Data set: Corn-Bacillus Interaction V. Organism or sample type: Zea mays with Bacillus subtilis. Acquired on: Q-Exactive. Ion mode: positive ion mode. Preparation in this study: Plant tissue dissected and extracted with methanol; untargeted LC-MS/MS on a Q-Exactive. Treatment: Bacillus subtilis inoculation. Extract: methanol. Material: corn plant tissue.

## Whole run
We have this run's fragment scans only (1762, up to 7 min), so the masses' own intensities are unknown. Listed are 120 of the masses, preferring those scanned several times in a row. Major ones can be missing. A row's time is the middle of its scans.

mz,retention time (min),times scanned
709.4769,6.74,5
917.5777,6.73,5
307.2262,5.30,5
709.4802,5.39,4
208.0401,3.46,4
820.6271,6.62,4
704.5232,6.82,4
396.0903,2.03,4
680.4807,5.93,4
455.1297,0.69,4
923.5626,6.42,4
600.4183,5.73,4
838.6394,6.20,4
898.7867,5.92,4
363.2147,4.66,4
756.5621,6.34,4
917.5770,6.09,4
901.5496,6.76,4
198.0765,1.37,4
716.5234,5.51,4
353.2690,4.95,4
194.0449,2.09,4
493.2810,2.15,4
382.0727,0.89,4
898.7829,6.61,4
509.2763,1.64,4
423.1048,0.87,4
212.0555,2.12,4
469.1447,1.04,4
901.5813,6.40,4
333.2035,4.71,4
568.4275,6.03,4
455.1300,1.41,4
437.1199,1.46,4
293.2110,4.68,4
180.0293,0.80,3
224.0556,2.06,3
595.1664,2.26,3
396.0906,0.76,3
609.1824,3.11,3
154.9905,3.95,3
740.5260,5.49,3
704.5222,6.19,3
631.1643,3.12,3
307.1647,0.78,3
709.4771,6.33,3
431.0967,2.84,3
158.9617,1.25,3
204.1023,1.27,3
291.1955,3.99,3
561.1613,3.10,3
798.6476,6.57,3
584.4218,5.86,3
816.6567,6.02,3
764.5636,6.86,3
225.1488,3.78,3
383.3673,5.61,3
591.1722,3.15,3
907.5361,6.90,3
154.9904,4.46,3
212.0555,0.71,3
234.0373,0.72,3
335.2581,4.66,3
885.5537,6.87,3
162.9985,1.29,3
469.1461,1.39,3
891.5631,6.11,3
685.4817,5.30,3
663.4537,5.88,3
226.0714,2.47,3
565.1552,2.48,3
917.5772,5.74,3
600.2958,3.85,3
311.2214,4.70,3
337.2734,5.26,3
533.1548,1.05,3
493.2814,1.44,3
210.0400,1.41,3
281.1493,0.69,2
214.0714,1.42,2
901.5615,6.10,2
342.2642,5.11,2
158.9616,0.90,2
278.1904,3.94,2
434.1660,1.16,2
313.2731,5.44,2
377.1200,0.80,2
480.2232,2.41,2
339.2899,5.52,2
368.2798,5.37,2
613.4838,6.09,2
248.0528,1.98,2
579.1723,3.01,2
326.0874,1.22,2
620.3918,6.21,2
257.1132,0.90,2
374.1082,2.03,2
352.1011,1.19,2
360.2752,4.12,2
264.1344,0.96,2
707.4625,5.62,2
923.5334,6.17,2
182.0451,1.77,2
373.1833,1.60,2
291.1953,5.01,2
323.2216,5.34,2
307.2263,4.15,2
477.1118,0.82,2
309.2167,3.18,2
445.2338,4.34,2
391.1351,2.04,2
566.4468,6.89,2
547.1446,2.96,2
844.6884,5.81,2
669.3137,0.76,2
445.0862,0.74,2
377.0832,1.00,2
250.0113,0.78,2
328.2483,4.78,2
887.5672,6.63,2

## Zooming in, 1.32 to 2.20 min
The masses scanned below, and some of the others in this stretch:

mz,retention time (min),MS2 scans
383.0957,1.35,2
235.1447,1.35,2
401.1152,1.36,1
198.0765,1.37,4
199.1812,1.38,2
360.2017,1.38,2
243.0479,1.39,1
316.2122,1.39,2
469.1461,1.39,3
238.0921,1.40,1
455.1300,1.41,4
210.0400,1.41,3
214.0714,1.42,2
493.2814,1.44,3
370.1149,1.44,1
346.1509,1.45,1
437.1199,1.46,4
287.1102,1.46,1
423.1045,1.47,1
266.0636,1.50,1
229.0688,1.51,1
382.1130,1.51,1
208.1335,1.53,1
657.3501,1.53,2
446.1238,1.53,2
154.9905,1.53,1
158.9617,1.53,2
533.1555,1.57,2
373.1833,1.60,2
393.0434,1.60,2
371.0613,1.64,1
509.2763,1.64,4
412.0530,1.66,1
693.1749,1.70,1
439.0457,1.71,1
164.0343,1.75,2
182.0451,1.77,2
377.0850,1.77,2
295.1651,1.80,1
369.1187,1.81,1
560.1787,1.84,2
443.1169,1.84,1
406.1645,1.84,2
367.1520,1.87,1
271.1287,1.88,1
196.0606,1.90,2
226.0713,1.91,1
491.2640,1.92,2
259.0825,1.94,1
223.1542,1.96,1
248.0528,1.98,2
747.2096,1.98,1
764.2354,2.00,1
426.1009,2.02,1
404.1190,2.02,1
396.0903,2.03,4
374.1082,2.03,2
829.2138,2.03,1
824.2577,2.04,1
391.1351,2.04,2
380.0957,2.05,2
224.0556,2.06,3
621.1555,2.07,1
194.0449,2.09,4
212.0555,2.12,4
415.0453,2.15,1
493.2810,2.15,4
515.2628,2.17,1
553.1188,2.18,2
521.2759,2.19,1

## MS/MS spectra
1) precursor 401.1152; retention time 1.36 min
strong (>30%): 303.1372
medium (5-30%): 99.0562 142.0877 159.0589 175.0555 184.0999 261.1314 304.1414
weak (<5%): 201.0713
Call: Tentatively S-acetylphosphopantotheine, CC(=O)SCCNC(=O)CCNC(=O)C(O)C(C)(C)COP(=O)(O)O (C13H25N2O8PS, [M+H]+).
Ranked candidates for C13H25N2O8PS [M+H]+: S-acetylphosphopantotheine, CC(=O)SCCNC(=O)CCNC(=O)C(O)C(C)(C)COP(=O)(O)O (0.68); something else (0.32)
Annotated peaks: 303.1372 = C13H23N2O4S+ (H3PO4 lost); 184.0999 = C12H12N2+•; 159.0589 = C6H11N2OS+; 99.0562 = C4H7N2O+

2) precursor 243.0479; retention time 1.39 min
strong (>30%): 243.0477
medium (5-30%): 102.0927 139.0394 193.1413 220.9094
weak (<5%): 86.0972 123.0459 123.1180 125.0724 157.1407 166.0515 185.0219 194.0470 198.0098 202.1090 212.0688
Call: Unassigned.

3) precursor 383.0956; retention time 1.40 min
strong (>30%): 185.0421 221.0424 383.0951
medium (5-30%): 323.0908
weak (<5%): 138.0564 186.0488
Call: Likely formula C15H20O10 ([M+Na]+, ion C15H20NaO10+).
Ranked candidates for C15H20O10 [M+Na]+: Benzoic acid + 1O, 2MeO, O-Hex, COc1cc(C(=O)OC2OC(CO)C(O)C(O)C2O)cc(OC)c1O (0.07); Glucosyringic acid, COc1cc(C(=O)O)cc(OC)c1OC1OC(CO)C(O)C(O)C1O (0.05); something else (0.88)
Annotated peaks: 383.0951 = precursor; 221.0424 = C9H10NaO5+ (C6H10O5 lost); 185.0421 = C6H10NaO5+ (C9H10O5 lost)

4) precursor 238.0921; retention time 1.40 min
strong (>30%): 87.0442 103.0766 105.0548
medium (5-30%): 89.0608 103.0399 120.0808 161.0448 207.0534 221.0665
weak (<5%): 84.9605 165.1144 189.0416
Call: Likely formula C8H12O7 ([M+NH4]+, ion C8H16NO7+).
Annotated peaks: 221.0665 = C8H13O7+ (NH3 lost); 161.0448 = C6H9O5+ (C2H7NO2 lost); 105.0548 = C4H9O3+ (C4H7NO4 lost); 103.0399 = C4H7O3+ (C4H9NO4 lost); 87.0442 = C4H7O2+ (C4H9NO5 lost)

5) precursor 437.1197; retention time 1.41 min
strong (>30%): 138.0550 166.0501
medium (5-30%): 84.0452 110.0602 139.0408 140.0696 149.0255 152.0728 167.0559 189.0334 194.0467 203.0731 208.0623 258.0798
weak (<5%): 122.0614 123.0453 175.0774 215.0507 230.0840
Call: Low-mass fragments fit 110.0602 C6H8NO+, 84.0452 C4H6NO+.

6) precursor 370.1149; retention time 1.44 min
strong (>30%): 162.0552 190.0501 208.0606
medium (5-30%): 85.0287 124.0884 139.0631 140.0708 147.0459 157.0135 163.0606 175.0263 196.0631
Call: Likely formula C16H19NO9 ([M+H]+, ion C16H20NO9+).
Annotated peaks: 208.0606 = C10H10NO4+ (C6H10O5 lost); 190.0501 = C10H8NO3+ (C6H12O6 lost); 175.0263 = C9H5NO3+•; 162.0552 = C9H8NO2+; 157.0135 = C6H5O5+; 140.0708 = C7H10NO2+; 139.0631 = C7H9NO2+•; 85.0287 = C4H5O2+

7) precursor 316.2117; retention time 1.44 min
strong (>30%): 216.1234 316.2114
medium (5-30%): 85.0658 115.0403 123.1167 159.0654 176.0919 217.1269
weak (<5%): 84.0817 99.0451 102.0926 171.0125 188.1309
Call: Likely formula C16H29NO5 ([M+H]+, ion C16H30NO5+). This scan alone may not settle the call.
Ranked candidates for C16H29NO5 [M+H]+: COC(=O)CCC(=O)OCCN1C(C)(C)CC(O)CC1(C)C (0.31); C=C(CC(=O)OC)OOCCN1C(C)(C)CC(O)CC1(C)C (0.05); COC(=O)CCC(=O)OCCN1C(C)(C)CCC(O)C1(C)C (0.03); something else (0.61)
Annotated peaks: 316.2114 = precursor; 216.1234 = C10H18NO4+ (C6H12O lost); 176.0919 = C7H14NO4+ (C9H16O lost); 159.0654 = C7H11O4+ (C9H19NO lost); 123.1167 = C9H15+ (C7H15NO5 lost); 85.0658 = C5H9O+; 84.0817 = C5H10N+

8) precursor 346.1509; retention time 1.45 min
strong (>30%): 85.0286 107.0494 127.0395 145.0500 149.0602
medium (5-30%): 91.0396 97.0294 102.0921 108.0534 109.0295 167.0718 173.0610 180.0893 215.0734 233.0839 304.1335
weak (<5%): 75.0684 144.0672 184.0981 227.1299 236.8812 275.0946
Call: Tentatively O=C(O)CCc1ccc(OC2OC(CO)C(O)C(O)C2O)cc1 or a related isomer (C15H20O8, [M+NH4]+). Class: Organooxygen compounds.
Annotated peaks: 149.0602 = C9H9O2+ (C6H15NO6 lost); 145.0500 = C6H9O4+; 127.0395 = C6H7O3+; 107.0494 = C7H7O+; 97.0294 = C5H5O2+; 91.0396 = C3H7O3+; 85.0286 = C4H5O2+

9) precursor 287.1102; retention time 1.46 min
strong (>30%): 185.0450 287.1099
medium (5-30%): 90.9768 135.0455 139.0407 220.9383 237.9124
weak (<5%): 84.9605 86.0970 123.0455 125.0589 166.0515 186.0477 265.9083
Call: Ion formula probably C11H20NaO7+. This scan alone may not settle the call.

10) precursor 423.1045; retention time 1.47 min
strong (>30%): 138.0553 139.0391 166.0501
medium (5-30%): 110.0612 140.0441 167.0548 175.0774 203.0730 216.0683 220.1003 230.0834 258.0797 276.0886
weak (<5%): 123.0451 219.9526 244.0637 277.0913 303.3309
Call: Tentatively DIMBOA, COc1ccc2c(c1)OC(O)C(=O)N2O (C9H9NO5, [2M+H]+). This ion alone may not settle the call.
Annotated peaks: 276.0886 = C17H12N2O2+•; 258.0797 = C17H10N2O+•; 220.1003 = C15H12N2+•; 216.0683 = C15H8N2+•; 203.0730 = C15H9N+•; 166.0501 = C8H8NO3+; 139.0391 = C7H7O3+; 138.0553 = C7H8NO2+

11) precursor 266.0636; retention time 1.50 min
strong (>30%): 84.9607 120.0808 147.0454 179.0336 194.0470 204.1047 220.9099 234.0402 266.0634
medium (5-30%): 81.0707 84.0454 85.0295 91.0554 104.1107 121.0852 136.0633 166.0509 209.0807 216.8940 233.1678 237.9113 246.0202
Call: Ion formula probably C10H13NNaO6+. This ion alone may not settle the call.

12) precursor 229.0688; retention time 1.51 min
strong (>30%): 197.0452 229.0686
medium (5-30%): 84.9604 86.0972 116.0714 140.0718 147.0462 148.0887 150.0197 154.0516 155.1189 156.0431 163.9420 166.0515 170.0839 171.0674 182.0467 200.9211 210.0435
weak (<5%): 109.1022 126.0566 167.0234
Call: Ion formula probably C8H14NaO6+. This spectrum alone may not be enough to confirm it.

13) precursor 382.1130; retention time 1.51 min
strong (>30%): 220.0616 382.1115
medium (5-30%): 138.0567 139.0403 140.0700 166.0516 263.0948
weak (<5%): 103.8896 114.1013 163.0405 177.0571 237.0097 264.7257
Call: Ion formula probably C15H21NNaO9+. This ion alone may not settle the call.
Annotated peaks: 382.1115 = precursor; 220.0616 = C11H10NO4+; 177.0571 = C13H7N+•; 140.0700 = C7H10NO2+; 139.0403 = C8H6NNa+•

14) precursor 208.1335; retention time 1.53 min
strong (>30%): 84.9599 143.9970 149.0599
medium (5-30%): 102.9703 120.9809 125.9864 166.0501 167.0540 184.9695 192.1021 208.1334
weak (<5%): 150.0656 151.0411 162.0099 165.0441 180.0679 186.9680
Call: Ion formula probably C12H18NO2+. Some main peaks are unassigned, so the spectrum may be mixed.

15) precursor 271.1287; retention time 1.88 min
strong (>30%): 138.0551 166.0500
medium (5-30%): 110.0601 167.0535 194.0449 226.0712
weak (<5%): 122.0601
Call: Ion formula probably C12H19N2O5+.
Ranked candidates for C12H15NO5 [M+NH4]+: CCOC1Oc2cc(OC)ccc2N(OC)C1=O (in silico) (0.11); something else (0.89)
Annotated peaks: 226.0712 = C10H12NO5+ (C2H7N lost); 194.0449 = C9H8NO4+; 166.0500 = C8H8NO3+ (C4H11NO2 lost); 138.0551 = C7H8NO2+ (C5H11NO3 lost); 122.0601 = C7H8NO+ (C5H11NO4 lost); 110.0601 = C6H8NO+ (C6H11NO4 lost)

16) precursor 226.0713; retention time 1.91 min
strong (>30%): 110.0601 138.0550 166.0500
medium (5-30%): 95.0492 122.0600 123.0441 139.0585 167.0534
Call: Level 3: C10H11NO5 | [M+H]+ | HDMBOA or isomer | COc1ccc2c(c1)OC(O)C(=O)N2OC.
Annotated peaks: 166.0500 = C8H8NO3+ (C2H4O2 lost); 138.0550 = C7H8NO2+ (C3H4O3 lost); 122.0600 = C7H8NO+ (C3H4O4 lost); 110.0601 = C6H8NO+ (C4H4O4 lost)

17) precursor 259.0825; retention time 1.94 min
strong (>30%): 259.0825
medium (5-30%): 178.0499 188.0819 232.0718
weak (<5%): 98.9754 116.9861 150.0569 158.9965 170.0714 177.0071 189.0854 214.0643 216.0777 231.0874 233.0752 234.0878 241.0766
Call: Likely formula C12H10N4O3 ([M+H]+, ion C12H11N4O3+). Class: Pteridines and derivatives.
Ranked candidates for C12H10N4O3 [M+H]+: 8-methoxy-7-methyl-1H-benzo[g]pteridine-2,4-dione, COc1cc2nc3[nH]c(=O)[nH]c(=O)c3nc2cc1C (0.09); 11-hydroxylumichrome, Cc1cc2nc3[nH]c(=O)[nH]c(=O)c3nc2cc1CO (0.07); something else (0.84)
Annotated peaks: 259.0825 = precursor; 232.0718 = C11H10N3O3+ (HCN lost); 231.0874 = C11H11N4O2+ (CO lost); 216.0777 = C11H10N3O2+ (HNCO lost); 188.0819 = C10H10N3O+ (C2HNO2 lost); 178.0499 = C9H8NO3+ (C3H3N3 lost); 170.0714 = C10H8N3+ (C2H3NO3 lost)

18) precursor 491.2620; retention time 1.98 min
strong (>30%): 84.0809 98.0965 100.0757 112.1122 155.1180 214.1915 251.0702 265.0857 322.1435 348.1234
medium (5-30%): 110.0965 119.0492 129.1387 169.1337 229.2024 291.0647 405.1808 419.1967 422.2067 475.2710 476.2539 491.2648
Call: Low-mass fragments fit 129.1387 C7H17N2+, 112.1122 C7H14N+, 110.0965 C7H12N+, 98.0965 C6H12N+, 84.0809 C5H10N+. Often a marker: 84.0809 (lysine or pipecolate immonium); isomers are possible.

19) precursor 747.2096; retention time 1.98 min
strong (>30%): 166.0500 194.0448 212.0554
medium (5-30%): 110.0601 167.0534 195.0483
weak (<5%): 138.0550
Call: Ion formula probably C30H39N2O20+. Class: Organooxygen compounds.
Annotated peaks: 212.0554 = C9H10NO5+; 194.0448 = C9H8NO4+; 166.0500 = C8H8NO3+; 138.0550 = C7H8NO2+; 110.0601 = C6H8NO+

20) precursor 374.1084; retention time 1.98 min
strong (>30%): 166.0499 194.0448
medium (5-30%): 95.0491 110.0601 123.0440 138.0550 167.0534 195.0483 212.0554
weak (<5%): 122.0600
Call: Level 3: C15H19NO10 | [M+H]+ | DIMBOA + O-Hex or isomer | COc1ccc2c(c1)OC(OC1OC(CO)C(O)C(O)C1O)C(=O)N2O. (Organic oxygen compounds / Organooxygen compounds).
Annotated peaks: 212.0554 = C9H10NO5+ (C6H10O5 lost); 194.0448 = C9H8NO4+ (C6H12O6 lost); 166.0499 = C8H8NO3+; 138.0550 = C7H8NO2+; 122.0600 = C7H8NO+; 110.0601 = C6H8NO+; 95.0491 = C6H7O+

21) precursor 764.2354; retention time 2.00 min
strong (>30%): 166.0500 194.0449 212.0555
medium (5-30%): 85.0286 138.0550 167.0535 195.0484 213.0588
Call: Elutes with scan 20, and the two masses fit one molecule, C15H19NO10, as [M+H]+ there and [2M+NH4]+ here. The ion is then C30H42N3O20+.
Annotated peaks: 212.0555 = C9H10NO5+; 194.0449 = C9H8NO4+; 166.0500 = C8H8NO3+; 138.0550 = C7H8NO2+; 85.0286 = C4H5O2+

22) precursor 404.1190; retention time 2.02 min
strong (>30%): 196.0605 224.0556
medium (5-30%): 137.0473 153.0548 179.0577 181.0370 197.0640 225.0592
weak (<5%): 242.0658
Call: Tentatively COc1ccc2c(c1OC)OC(OC1OC(CO)C(O)C(O)C1O)C(=O)N2O or a related isomer (C16H21NO11, [M+H]+).
Annotated peaks: 242.0658 = C10H12NO6+ (C6H10O5 lost); 224.0556 = C10H10NO5+ (C6H12O6 lost); 196.0605 = C9H10NO4+; 181.0370 = C8H7NO4+•; 153.0548 = C8H9O3+; 137.0473 = C7H7NO2+•

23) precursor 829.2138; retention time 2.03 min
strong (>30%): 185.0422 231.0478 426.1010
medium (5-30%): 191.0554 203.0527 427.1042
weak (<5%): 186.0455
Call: Comes out with scan 22, and together they fit one molecule, C16H21NO11, as [M+H]+ there and [2M+Na]+ here. That would make the ion C32H42N2NaO22+.
Annotated peaks: 231.0478 = C7H12NaO7+; 203.0527 = C6H12NaO6+; 191.0554 = C7H11O6+; 185.0422 = C6H10NaO5+

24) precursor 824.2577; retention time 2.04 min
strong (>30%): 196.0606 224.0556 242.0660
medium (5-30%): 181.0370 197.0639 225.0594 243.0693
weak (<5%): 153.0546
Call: Comes out with scan 22, and the two masses fit one molecule, C16H21NO11, as [M+H]+ there and [2M+NH4]+ here. That would make the ion C32H46N3O22+.
Annotated peaks: 242.0660 = C10H12NO6+; 224.0556 = C10H10NO5+; 196.0606 = C9H10NO4+; 153.0546 = C8H9O3+

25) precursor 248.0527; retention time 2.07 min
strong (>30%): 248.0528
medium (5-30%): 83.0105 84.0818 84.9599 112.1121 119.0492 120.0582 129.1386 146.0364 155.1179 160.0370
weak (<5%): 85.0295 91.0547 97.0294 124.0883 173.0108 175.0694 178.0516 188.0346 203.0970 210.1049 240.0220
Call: Appears at about the same time as scan 16, and the two masses fit one molecule, C10H11NO5, as [M+H]+ there and [M+Na]+ here. That would make the ion C10H11NNaO5+.

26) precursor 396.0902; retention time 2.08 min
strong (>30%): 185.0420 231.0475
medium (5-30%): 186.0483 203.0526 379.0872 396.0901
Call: Comes out with scan 20, and together they fit one molecule, C15H19NO10, as [M+H]+ there and [M+Na]+ here. Likely DIMBOA + O-Hex, COc1ccc2c(c1)OC(OC1OC(CO)C(O)C(O)C1O)C(=O)N2O or a close isomer (C15H19NO10, [M+Na]+).
Annotated peaks: 396.0901 = precursor; 231.0475 = C7H12NaO7+ (C8H7NO3 lost); 203.0526 = C6H12NaO6+ (C9H7NO4 lost); 185.0420 = C6H10NaO5+

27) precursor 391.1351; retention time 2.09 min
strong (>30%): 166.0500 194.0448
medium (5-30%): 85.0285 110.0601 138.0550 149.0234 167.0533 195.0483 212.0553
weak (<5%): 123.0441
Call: Appears at about the same time as scan 26, and the two masses fit one molecule, C15H19NO10, as [M+Na]+ there and [M+NH4]+ here. DIMBOA + O-Hex, COc1ccc2c(c1)OC(OC1OC(CO)C(O)C(O)C1O)C(=O)N2O or a close isomer (C15H19NO10, [M+NH4]+). Class: Organooxygen compounds.
Annotated peaks: 212.0553 = C9H10NO5+ (C6H13NO5 lost); 194.0448 = C9H8NO4+ (C6H15NO6 lost); 166.0500 = C8H8NO3+; 149.0234 = C8H5O3+; 138.0550 = C7H8NO2+; 123.0441 = C7H7O2+; 110.0601 = C6H8NO+; 85.0285 = C4H5O2+

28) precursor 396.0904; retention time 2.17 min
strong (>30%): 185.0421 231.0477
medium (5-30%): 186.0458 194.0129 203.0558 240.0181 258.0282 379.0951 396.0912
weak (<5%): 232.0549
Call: Appears at about the same time as scan 20, and together they fit one molecule, C15H19NO10, as [M+H]+ there and [M+Na]+ here. Likely DIMBOA + O-Hex, COc1ccc2c(c1)OC(OC1OC(CO)C(O)C(O)C1O)C(=O)N2O or a close isomer (C15H19NO10, [M+Na]+).
Annotated peaks: 396.0912 = precursor; 231.0477 = C7H12NaO7+ (C8H7NO3 lost); 203.0558 = C8H11O6+ (C7H8NNaO4 lost); 185.0421 = C6H10NaO5+

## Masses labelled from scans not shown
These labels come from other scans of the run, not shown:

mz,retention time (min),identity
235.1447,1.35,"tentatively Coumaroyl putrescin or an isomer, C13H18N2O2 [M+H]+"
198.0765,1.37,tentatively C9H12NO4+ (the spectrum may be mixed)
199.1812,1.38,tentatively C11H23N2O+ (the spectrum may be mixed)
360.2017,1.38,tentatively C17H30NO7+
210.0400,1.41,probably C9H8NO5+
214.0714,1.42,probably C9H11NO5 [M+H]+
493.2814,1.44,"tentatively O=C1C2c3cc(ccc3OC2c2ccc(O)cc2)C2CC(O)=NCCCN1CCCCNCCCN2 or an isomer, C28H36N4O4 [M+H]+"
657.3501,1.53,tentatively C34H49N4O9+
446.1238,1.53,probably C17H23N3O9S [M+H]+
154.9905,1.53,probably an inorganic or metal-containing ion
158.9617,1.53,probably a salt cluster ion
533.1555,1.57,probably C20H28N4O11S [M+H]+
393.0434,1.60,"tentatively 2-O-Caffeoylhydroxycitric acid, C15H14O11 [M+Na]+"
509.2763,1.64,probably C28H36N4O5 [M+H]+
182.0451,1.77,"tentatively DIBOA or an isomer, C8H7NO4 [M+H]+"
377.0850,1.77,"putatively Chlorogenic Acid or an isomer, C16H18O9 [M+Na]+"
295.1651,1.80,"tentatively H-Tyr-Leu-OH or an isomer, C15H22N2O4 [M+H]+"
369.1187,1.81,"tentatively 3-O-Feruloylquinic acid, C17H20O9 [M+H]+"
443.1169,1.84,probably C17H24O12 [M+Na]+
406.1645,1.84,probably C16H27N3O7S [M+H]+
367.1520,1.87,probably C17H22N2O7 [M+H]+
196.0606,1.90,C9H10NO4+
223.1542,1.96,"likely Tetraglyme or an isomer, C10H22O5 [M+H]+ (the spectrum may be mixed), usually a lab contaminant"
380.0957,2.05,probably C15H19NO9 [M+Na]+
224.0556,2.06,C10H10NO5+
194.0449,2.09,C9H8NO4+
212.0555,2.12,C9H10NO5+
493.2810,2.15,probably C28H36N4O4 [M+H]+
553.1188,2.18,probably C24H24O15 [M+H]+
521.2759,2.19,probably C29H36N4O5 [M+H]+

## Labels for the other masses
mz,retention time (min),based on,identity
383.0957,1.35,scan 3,probably C15H20O10 [M+Na]+
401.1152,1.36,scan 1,"tentatively S-acetylphosphopantotheine, C13H25N2O8PS [M+H]+"
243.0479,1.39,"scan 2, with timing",probably [M+Na]+ of the molecule that gives 238.0921 (C8H12O7)
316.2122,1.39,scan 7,probably C16H29NO5 [M+H]+
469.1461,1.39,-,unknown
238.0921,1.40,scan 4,probably C8H12O7 [M+NH4]+
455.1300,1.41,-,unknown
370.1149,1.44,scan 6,probably C16H19NO9 [M+H]+
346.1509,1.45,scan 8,"tentatively O=C(O)CCc1ccc(OC2OC(CO)C(O)C(O)C2O)cc1 or an isomer, C15H20O8 [M+NH4]+"
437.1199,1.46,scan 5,unknown
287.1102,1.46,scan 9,tentatively C11H20NaO7+
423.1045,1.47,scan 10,"tentatively DIMBOA, C9H9NO5 [2M+H]+"
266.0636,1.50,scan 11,tentatively C10H13NNaO6+
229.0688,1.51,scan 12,tentatively C8H14NaO6+
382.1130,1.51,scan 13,tentatively C15H21NNaO9+
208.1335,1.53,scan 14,tentatively C12H18NO2+ (the spectrum may be mixed)
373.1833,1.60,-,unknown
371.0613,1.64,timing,probably [M+H]+ of the molecule that gives 393.0434 (tentatively 2-O-Caffeoylhydroxycitric acid)
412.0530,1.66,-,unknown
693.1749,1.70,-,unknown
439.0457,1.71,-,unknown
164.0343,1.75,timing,probably [M+H-H2O]+ of the molecule that gives 182.0451 (tentatively DIBOA or an isomer)
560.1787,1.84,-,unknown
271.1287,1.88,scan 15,tentatively C12H19N2O5+
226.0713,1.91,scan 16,"tentatively HDMBOA or an isomer, C10H11NO5 [M+H]+"
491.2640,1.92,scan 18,unknown
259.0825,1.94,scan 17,probably C12H10N4O3 [M+H]+
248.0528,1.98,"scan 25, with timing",probably [M+Na]+ of the molecule that gives 226.0713 (tentatively HDMBOA or an isomer)
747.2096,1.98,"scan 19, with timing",probably [2M+H]+ of the molecule that gives 391.1351 (DIMBOA + O-Hex or an isomer)
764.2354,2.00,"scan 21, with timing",probably [2M+NH4]+ of the molecule that gives 391.1351 (DIMBOA + O-Hex or an isomer)
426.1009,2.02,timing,probably [M+Na]+ of the molecule that gives 404.1190 (C16H21NO11)
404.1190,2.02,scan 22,"tentatively COc1ccc2c(c1OC)OC(OC1OC(CO)C(O)C(O)C1O)C(=O)N2O or an isomer, C16H21NO11 [M+H]+"
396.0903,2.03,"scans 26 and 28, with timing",probably [M+Na]+ of the molecule that gives 391.1351 (DIMBOA + O-Hex or an isomer)
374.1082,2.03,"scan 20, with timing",probably [M+H]+ of the molecule that gives 391.1351 (DIMBOA + O-Hex or an isomer)
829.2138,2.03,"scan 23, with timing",probably [2M+Na]+ of the molecule that gives 404.1190 (C16H21NO11)
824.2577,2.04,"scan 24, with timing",probably [2M+NH4]+ of the molecule that gives 404.1190 (C16H21NO11)
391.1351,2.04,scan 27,"DIMBOA + O-Hex or an isomer, C15H19NO10 [M+NH4]+"
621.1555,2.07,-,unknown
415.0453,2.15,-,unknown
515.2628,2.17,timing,probably [M+Na]+ of the molecule that gives 493.2810 (C28H36N4O4)

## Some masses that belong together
- At 1.40 min, 2 masses probably come from one molecule, C8H12O7: 238.0921 [M+NH4]+ and 243.0479 [M+Na]+.
- At 1.60 min, 2 masses probably come from one molecule, tentatively 2-O-Caffeoylhydroxycitric acid (C15H14O11): 393.0434 [M+Na]+ and 371.0613 [M+H]+.
- At 1.77 min, 2 masses probably come from one molecule, tentatively DIBOA or an isomer (C8H7NO4): 182.0451 [M+H]+ and 164.0343 [M+H-H2O]+.
- At 1.91 min, 2 masses probably come from one molecule, tentatively HDMBOA or an isomer (C10H11NO5): 226.0713 [M+H]+ and 248.0528 [M+Na]+.
- At 2.02 min, 4 masses probably come from one molecule, tentatively COc1ccc2c(c1OC)OC(OC1OC(CO)C(O)C(O)C1O)C(=O)N2O or an isomer (C16H21NO11): 404.1190 [M+H]+, 426.1009 [M+Na]+, 829.2138 [2M+Na]+ and 824.2577 [2M+NH4]+.
- At 2.04 min, 5 masses probably come from one molecule, DIMBOA + O-Hex or an isomer (C15H19NO10): 391.1351 [M+NH4]+, 374.1082 [M+H]+, 396.0903 [M+Na]+, 747.2096 [2M+H]+ and 764.2354 [2M+NH4]+.
- At 2.15 min, 2 masses probably come from one molecule, C28H36N4O4: 493.2810 [M+H]+ and 515.2628 [M+Na]+.